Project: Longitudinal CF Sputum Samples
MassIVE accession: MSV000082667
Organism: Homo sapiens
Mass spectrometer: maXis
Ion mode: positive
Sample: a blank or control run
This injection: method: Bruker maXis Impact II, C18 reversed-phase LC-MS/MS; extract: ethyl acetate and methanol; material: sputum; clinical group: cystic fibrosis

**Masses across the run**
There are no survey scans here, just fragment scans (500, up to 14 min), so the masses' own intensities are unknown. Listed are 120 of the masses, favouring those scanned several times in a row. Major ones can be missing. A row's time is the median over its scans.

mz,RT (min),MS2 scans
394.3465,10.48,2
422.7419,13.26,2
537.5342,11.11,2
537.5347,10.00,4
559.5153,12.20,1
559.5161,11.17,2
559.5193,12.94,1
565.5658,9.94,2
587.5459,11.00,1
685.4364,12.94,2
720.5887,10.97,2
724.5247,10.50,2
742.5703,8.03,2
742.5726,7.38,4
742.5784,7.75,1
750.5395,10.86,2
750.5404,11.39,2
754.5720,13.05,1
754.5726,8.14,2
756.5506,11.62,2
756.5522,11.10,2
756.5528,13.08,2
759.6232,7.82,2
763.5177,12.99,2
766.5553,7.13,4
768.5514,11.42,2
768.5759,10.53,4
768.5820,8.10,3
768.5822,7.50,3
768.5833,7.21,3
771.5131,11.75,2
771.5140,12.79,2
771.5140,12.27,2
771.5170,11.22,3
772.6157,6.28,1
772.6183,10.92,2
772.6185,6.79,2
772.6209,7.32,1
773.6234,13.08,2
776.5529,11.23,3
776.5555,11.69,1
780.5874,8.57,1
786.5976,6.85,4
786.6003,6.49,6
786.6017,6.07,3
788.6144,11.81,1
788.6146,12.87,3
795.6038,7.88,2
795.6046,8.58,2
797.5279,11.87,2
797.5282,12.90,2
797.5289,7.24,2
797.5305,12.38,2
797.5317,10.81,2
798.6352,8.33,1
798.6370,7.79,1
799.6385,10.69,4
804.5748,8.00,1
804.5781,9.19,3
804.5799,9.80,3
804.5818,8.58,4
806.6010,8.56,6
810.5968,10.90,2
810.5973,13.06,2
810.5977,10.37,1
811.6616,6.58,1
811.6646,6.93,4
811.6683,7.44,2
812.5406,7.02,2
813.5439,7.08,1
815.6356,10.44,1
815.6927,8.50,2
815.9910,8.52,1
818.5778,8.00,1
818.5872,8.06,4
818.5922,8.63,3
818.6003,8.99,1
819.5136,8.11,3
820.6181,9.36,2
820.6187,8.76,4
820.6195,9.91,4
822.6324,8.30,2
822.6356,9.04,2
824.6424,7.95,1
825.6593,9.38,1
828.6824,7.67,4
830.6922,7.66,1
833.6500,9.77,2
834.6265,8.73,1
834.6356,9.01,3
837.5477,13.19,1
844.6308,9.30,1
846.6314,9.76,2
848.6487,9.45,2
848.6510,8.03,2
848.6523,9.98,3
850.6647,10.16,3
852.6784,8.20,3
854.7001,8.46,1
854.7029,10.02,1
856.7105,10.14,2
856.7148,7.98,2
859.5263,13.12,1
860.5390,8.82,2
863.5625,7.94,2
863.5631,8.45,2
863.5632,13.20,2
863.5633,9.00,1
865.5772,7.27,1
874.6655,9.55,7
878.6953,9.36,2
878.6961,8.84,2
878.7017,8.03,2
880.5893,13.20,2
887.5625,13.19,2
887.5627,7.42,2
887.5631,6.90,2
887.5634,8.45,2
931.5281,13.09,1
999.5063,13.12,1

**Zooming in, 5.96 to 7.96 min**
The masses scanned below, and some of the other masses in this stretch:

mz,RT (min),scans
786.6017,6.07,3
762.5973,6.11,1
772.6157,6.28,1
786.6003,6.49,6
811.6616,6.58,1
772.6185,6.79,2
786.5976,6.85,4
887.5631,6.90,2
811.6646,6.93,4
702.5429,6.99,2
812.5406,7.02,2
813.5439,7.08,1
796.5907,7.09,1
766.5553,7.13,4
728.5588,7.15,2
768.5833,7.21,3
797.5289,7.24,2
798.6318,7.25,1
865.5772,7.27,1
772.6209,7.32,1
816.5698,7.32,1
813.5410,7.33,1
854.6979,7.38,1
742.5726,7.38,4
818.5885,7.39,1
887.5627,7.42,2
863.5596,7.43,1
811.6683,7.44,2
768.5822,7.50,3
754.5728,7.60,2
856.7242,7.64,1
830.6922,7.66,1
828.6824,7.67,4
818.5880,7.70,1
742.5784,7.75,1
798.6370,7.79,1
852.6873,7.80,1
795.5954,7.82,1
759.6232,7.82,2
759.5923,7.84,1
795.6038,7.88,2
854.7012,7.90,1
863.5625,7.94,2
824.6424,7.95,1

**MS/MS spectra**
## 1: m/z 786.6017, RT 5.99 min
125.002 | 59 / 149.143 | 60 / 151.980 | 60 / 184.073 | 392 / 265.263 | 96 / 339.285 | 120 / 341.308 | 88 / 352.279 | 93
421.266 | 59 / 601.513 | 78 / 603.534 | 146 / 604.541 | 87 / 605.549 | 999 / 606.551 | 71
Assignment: Best ion formula, uncertain: C44H85NO8P+. Confidence 0.90.
Fragment ions:
605.549: C39H73O4+
603.534: C39H71O4+
601.513: C39H69O4+

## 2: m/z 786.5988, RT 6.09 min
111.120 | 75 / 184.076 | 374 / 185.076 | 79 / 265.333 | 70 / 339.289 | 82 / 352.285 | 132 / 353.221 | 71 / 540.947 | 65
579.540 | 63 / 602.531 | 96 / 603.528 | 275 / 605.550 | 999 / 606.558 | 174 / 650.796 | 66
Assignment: Best ion formula, uncertain: C44H85NO8P+. Confidence 0.90.
Fragment ions:
605.550: C39H73O4+
353.221: C20H34O3P+
352.285: C21H38NO3+
339.289: C21H39O3+

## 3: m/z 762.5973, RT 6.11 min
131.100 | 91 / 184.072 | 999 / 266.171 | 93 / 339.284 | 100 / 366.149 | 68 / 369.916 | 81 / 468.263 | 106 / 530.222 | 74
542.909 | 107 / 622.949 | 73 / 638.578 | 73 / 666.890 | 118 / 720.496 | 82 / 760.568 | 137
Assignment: Fragments are those of a phosphatidylcholine. Mass fits PC 34:0, C42H84NO8P, as [M+H]+. Sum composition; the individual chains are not resolved.

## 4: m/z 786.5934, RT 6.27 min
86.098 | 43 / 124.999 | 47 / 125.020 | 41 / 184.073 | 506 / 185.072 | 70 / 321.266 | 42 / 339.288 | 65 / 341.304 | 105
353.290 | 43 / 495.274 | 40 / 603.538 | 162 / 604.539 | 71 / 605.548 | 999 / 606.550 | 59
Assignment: Best ion formula, uncertain: C44H85NO8P+. A better scan would help confirm this. Confidence 0.81.
Fragment ions:
605.548: C39H73O4+
603.538: C39H71O4+
341.304: C21H41O3+
339.288: C21H39O3+
124.999: C2H6O4P+

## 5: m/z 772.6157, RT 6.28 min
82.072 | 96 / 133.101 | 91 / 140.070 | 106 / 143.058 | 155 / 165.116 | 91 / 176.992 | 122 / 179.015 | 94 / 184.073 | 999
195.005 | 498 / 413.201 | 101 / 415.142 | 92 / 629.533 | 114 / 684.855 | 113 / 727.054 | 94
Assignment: Lipid: PC O-36:2 (C44H86NO7P, [M+H]+). Only the total of carbons and double bonds is known.
Fragment ions:
195.005: C5H8O6P+
140.070: C7H10NO2+
133.101: C10H13+

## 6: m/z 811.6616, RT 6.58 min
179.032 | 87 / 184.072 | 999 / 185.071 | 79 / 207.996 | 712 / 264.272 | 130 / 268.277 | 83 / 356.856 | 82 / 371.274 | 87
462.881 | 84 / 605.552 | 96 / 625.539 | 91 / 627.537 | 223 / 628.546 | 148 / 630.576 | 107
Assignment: Likely the lipid SM 42:3;O2 (C47H91N2O6P, [M+H]+). A better scan would help confirm this. Confidence 0.78.
Fragment ions:
371.274: C28H35+

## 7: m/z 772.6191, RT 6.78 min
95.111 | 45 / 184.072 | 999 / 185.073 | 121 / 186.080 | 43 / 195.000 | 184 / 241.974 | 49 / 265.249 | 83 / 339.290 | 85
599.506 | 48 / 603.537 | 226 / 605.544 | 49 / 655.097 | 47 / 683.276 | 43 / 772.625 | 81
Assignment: Level 3: PC O-36:2 | C44H86NO7P | [M+H]+. Sum composition; the individual chains are not resolved.
Fragment ions:
772.625: precursor
603.537: C39H71O4+
339.290: C21H39O3+

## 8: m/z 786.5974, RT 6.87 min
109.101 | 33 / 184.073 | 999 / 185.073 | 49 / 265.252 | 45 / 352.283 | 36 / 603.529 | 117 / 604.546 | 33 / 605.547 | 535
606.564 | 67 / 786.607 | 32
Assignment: Fragments are those of a phosphatidylcholine. Mass fits PC 36:2, C44H84NO8P, as [M+H]+. Only the total of carbons and double bonds is known.
Fragment ions:
786.607: precursor
606.564: C42H72NO+
605.547: C39H73O4+
265.252: C18H33O+

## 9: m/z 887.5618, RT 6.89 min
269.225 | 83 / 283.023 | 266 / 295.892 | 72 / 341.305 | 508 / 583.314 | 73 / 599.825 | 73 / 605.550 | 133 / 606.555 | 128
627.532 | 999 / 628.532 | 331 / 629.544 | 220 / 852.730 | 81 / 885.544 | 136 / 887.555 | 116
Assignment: Likely formula C47H83O13P ([M+H]+, ion C47H84O13P+). Confidence 0.74.
Fragment ions:
887.555: precursor
627.532: C41H71O4+
605.550: C39H73O4+
341.305: C21H41O3+
269.225: C20H29+

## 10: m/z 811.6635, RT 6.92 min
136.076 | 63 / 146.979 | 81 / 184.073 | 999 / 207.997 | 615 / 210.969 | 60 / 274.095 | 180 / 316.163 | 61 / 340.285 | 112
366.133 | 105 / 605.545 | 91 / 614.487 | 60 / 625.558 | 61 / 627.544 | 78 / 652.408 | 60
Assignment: Likely the lipid SM 42:3;O2 (C47H91N2O6P, [M+H]+). Confidence 0.74.
Fragment ions:
627.544: C38H76O4P+
614.487: C35H69NO5P+
340.285: C20H38NO3+
136.076: C8H10NO+

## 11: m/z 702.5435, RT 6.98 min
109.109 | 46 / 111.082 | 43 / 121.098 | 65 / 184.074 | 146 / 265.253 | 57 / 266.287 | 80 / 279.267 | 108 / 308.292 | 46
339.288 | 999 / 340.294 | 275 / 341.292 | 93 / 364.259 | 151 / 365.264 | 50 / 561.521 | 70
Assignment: Ion formula C39H77NO7P+; adduct and structure open. Confidence 1.00.
Fragment ions:
561.521: C37H69O3+
339.288: C21H39O3+
308.292: C20H38NO+
279.267: C19H35O+
265.253: C18H33O+
111.082: C7H11O+

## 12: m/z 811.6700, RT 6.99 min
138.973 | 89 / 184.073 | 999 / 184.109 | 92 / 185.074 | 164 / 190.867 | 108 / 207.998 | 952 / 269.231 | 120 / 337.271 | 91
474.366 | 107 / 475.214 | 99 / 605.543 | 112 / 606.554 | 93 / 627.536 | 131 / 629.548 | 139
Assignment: Level 3: SM 42:3;O2 | C47H91N2O6P | [M+H]+. Only the total of carbons and double bonds is known.
Fragment ions:
606.554: C35H77NO4P+
474.366: C26H53NO4P+
184.109: C6H19NO3P+

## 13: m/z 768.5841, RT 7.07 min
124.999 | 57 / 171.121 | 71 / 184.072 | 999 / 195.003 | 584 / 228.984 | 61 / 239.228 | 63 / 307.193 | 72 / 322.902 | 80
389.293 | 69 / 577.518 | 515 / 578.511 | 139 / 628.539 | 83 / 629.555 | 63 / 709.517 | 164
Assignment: Best ion formula, uncertain: C44H83NO7P+. A better scan would help confirm this. Confidence 0.71.
Fragment ions:
709.517: C41H74O7P+
628.539: C37H75NO4P+
578.511: C36H68NO4+
577.518: C37H69O4+
124.999: C2H6O4P+

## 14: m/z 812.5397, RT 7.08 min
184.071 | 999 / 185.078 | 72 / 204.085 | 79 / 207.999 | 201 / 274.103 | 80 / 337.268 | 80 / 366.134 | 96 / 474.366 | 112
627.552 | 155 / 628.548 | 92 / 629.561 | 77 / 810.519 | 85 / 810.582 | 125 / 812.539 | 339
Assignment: Tentatively the lipid PC 36:5;O2 (C44H78NO10P, [M+H]+). Confidence 0.57.
Fragment ions:
812.539: precursor
628.548: C37H74NO6+
474.366: C26H53NO4P+
366.134: C21H20NO5+
274.103: C8H21NO7P+
207.999: C5H7NO6P+
204.085: C8H14NO5+

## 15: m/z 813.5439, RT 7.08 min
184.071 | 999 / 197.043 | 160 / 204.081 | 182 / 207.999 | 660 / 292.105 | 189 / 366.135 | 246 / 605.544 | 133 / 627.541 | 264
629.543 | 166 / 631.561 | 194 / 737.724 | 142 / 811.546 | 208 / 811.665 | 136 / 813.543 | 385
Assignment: Best ion formula, uncertain: C44H79NO10P+. What was isolated is the M+1 isotope of that ion. Confidence 0.82.

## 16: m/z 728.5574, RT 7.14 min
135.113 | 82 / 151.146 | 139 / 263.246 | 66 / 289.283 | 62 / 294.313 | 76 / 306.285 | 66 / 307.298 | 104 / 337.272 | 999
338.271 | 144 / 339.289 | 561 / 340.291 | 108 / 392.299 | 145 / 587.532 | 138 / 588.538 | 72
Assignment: Ion formula C41H79NO7P+; adduct and structure open. Confidence 0.97. Class: Glycerophospholipids.
Fragment ions:
339.289: C21H39O3+
338.271: C20H36NO3+
337.272: C21H37O3+
307.298: C21H39O+
294.313: C20H40N+

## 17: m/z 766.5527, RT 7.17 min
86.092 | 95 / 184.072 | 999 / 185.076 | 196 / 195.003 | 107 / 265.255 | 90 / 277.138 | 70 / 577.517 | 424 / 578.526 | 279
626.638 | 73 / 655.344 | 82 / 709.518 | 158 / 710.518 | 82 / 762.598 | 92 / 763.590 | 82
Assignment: Best ion formula, uncertain: C40H81NO10P+. A better scan would help confirm this. Confidence 0.60.
Fragment ions:
578.526: C33H73NO4P+
577.517: C37H69O4+
195.003: C5H8O6P+

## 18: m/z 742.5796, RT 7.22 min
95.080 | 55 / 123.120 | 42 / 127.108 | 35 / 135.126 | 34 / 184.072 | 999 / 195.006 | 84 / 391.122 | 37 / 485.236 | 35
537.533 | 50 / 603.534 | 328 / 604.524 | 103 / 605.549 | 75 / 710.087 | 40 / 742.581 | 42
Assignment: Tentatively the lipid PC O-34:3 (C42H80NO7P, [M+H]+). A better scan would help confirm this. Confidence 0.65.
Fragment ions:
742.581: precursor
605.549: C39H73O4+
603.534: C39H71O4+
537.533: C39H69+

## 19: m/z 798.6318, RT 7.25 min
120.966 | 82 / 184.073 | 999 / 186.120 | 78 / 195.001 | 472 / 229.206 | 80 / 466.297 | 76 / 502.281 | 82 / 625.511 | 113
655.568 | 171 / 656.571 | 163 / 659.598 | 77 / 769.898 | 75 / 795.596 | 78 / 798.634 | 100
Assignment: [M+H]+ of PC O-38:3, C46H88NO7P (rule-based lipid annotation).
Fragment ions:
798.634: precursor
659.598: C43H79O4+
656.571: C39H79NO4P+
655.568: C43H75O4+
625.511: C34H74O7P+

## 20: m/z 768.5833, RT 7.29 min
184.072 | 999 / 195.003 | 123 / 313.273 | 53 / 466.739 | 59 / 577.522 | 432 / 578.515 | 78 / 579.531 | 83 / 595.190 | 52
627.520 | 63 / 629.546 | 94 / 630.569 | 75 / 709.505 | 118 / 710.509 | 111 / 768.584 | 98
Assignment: Best ion formula, uncertain: C44H83NO7P+. A better scan would help confirm this. Confidence 0.58.
Fragment ions:
768.584: precursor
710.509: C40H73NO7P+
579.531: C37H71O4+
578.515: C36H68NO4+
577.522: C37H69O4+
313.273: C19H37O3+
195.003: C5H8O6P+

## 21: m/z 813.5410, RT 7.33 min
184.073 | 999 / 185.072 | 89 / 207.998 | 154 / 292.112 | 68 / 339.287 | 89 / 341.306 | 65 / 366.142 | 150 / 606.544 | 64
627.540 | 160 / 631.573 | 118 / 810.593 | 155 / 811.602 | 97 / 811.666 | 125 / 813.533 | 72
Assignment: Tentatively the lipid PS 38:4 (C44H78NO10P, [M+H]+). What was isolated is the M+1 isotope of that ion. Confidence 0.65.

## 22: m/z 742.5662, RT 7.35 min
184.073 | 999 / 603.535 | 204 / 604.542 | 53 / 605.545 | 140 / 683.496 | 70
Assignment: Likely formula C42H80NO7P ([M+H]+, ion C42H81NO7P+). Confidence 0.89.
Fragment ions:
683.496: C39H72O7P+
604.542: C35H75NO4P+
603.535: C39H71O4+

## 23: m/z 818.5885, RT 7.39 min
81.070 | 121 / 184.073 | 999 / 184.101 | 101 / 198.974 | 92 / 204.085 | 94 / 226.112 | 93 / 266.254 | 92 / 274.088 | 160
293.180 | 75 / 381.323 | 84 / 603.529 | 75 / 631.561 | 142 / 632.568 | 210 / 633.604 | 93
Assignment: Tentatively the lipid PC 36:2;O2 (C44H84NO10P, [M+H]+). Confidence 0.60.
Fragment ions:
632.568: C37H79NO4P+
204.085: C8H14NO5+
81.070: C6H9+

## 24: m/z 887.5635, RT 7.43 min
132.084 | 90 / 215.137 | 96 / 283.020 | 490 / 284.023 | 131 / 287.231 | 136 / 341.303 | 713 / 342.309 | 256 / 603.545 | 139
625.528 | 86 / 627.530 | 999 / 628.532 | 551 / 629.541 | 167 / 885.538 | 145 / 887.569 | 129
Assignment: Likely formula C47H83O13P ([M+H]+, ion C47H84O13P+). Confidence 0.74.
Fragment ions:
887.569: precursor
341.303: C21H41O3+
283.020: C8H12O9P+

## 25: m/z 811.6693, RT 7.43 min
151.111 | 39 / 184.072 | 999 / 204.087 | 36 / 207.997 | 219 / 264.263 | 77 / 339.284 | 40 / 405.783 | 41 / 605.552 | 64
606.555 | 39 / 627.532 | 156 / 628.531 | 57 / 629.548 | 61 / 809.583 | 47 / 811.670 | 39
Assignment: Likely formula C47H91N2O6P ([M+H]+, ion C47H92N2O6P+). Confidence 0.87. Class: Sphingolipids.

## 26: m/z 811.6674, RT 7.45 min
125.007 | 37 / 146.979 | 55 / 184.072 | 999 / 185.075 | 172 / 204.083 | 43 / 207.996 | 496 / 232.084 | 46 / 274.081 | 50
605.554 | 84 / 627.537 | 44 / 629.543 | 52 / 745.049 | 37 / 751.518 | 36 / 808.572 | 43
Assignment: Likely the lipid SM 42:3;O2 (C47H91N2O6P, [M+H]+). Confidence 0.81.
Fragment ions:
274.081: C11H17NO5P+

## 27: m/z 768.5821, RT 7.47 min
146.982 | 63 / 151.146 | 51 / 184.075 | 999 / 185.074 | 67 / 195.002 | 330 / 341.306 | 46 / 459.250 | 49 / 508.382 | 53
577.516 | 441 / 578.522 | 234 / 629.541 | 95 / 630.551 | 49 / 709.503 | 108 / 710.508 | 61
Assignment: Best ion formula, uncertain: C44H83NO7P+. A better scan would help confirm this. Confidence 0.54.
Fragment ions:
710.508: C40H73NO7P+
630.551: C37H77NO4P+
578.522: C33H73NO4P+
577.516: C37H69O4+
459.250: C23H40O7P+
341.306: C21H41O3+

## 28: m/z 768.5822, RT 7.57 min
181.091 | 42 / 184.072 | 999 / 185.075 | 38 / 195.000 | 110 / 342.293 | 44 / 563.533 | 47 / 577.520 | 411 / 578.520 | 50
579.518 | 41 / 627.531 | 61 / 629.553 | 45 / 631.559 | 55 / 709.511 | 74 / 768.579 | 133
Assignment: Likely the lipid PC O-36:4 (C44H82NO7P, [M+H]+). A better scan would help confirm this. Confidence 0.77.
Fragment ions:
709.511: C41H74O7P+
629.553: C41H73O4+
577.520: C37H69O4+

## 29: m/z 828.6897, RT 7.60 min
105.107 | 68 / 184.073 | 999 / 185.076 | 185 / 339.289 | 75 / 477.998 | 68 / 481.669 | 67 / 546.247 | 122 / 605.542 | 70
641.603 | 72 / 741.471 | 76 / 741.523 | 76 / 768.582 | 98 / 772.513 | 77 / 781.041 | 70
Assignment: Tentatively the lipid PC O-40:2 (C48H94NO7P, [M+H]+). A better scan would help confirm this. Confidence 0.67.
Fragment ions:
339.289: C21H39O3+

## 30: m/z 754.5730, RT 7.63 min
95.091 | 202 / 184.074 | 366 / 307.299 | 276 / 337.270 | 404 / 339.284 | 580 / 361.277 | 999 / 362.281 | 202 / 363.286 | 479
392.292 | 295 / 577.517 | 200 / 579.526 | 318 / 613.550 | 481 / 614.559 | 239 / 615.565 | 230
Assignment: Best ion formula, uncertain: C43H81NO7P+. Confidence 0.74. Class: Glycerophospholipids.
Fragment ions:
614.559: C37H77NO3P+
613.550: C41H73O3+
577.517: C37H69O4+
363.286: C23H39O3+
337.270: C21H37O3+
307.299: C21H39O+

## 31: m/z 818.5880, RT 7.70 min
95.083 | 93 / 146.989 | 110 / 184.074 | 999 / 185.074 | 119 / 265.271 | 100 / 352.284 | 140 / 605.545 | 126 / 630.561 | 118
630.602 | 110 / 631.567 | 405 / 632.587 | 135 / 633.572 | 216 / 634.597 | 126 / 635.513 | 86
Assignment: Best ion formula, uncertain: C44H85NO10P+. Confidence 0.80.
Fragment ions:
631.567: C41H75O4+
630.602: C38H80NO5+
352.284: C21H38NO3+

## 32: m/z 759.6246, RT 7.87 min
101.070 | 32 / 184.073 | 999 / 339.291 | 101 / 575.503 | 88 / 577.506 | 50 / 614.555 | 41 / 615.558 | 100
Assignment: Formula candidates: C46H83N2O6+, score 0.23.

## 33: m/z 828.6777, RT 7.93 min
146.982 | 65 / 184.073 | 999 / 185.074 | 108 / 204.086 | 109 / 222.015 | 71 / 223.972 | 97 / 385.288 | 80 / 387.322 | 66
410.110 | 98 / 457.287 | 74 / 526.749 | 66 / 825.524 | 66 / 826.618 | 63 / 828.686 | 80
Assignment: Tentatively the lipid PC O-40:2 (C48H94NO7P, [M+H]+). A better scan would help confirm this. Confidence 0.59.
Fragment ions:
828.686: precursor
387.322: C26H43O2+
222.015: C6H9NO6P+

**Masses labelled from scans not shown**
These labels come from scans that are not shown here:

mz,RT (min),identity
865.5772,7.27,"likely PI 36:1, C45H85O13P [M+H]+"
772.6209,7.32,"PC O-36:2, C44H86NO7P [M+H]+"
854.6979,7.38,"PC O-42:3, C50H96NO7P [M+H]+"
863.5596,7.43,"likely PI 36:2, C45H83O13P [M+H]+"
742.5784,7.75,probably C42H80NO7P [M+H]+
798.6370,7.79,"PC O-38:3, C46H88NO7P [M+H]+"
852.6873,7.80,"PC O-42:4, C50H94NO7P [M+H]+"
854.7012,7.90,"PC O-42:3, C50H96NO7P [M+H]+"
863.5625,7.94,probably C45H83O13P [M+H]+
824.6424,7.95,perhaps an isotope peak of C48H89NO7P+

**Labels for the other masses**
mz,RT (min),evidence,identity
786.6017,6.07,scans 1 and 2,tentatively C44H85NO8P+
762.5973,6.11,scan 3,"PC 34:0, C42H84NO8P [M+H]+"
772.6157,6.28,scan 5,"PC O-36:2, C44H86NO7P [M+H]+"
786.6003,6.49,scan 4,tentatively C44H85NO8P+
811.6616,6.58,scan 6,"likely SM 42:3;O2, C47H91N2O6P [M+H]+"
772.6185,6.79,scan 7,"PC O-36:2, C44H86NO7P [M+H]+"
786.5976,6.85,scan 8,"PC 36:2, C44H84NO8P [M+H]+"
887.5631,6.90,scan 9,probably C47H83O13P [M+H]+
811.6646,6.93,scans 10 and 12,"likely SM 42:3;O2, C47H91N2O6P [M+H]+"
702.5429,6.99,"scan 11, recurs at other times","C39H77NO7P+ (perhaps background, or a peak's tail)"
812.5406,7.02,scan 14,"tentatively PC 36:5;O2, C44H78NO10P [M+H]+"
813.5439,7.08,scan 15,perhaps an isotope peak of C44H79NO10P+
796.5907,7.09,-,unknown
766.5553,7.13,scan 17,tentatively C40H81NO10P+
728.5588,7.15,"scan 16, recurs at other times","C41H79NO7P+ (perhaps background, or a peak's tail)"
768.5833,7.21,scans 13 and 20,tentatively C44H83NO7P+
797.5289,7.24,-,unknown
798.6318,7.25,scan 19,"PC O-38:3, C46H88NO7P [M+H]+"
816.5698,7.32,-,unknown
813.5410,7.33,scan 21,perhaps an isotope peak of C44H79NO10P+
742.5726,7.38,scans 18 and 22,"tentatively PC O-34:3, C42H80NO7P [M+H]+"
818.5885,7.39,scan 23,"tentatively PC 36:2;O2, C44H84NO10P [M+H]+"
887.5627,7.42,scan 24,probably C47H83O13P [M+H]+
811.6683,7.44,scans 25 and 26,"likely SM 42:3;O2, C47H91N2O6P [M+H]+"
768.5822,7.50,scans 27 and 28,"likely PC O-36:4, C44H82NO7P [M+H]+"
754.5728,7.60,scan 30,tentatively C43H81NO7P+
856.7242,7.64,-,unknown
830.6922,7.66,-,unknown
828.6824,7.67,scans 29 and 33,"tentatively PC O-40:2, C48H94NO7P [M+H]+"
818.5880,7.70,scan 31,tentatively C44H85NO10P+
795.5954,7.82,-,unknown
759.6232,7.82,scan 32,unknown
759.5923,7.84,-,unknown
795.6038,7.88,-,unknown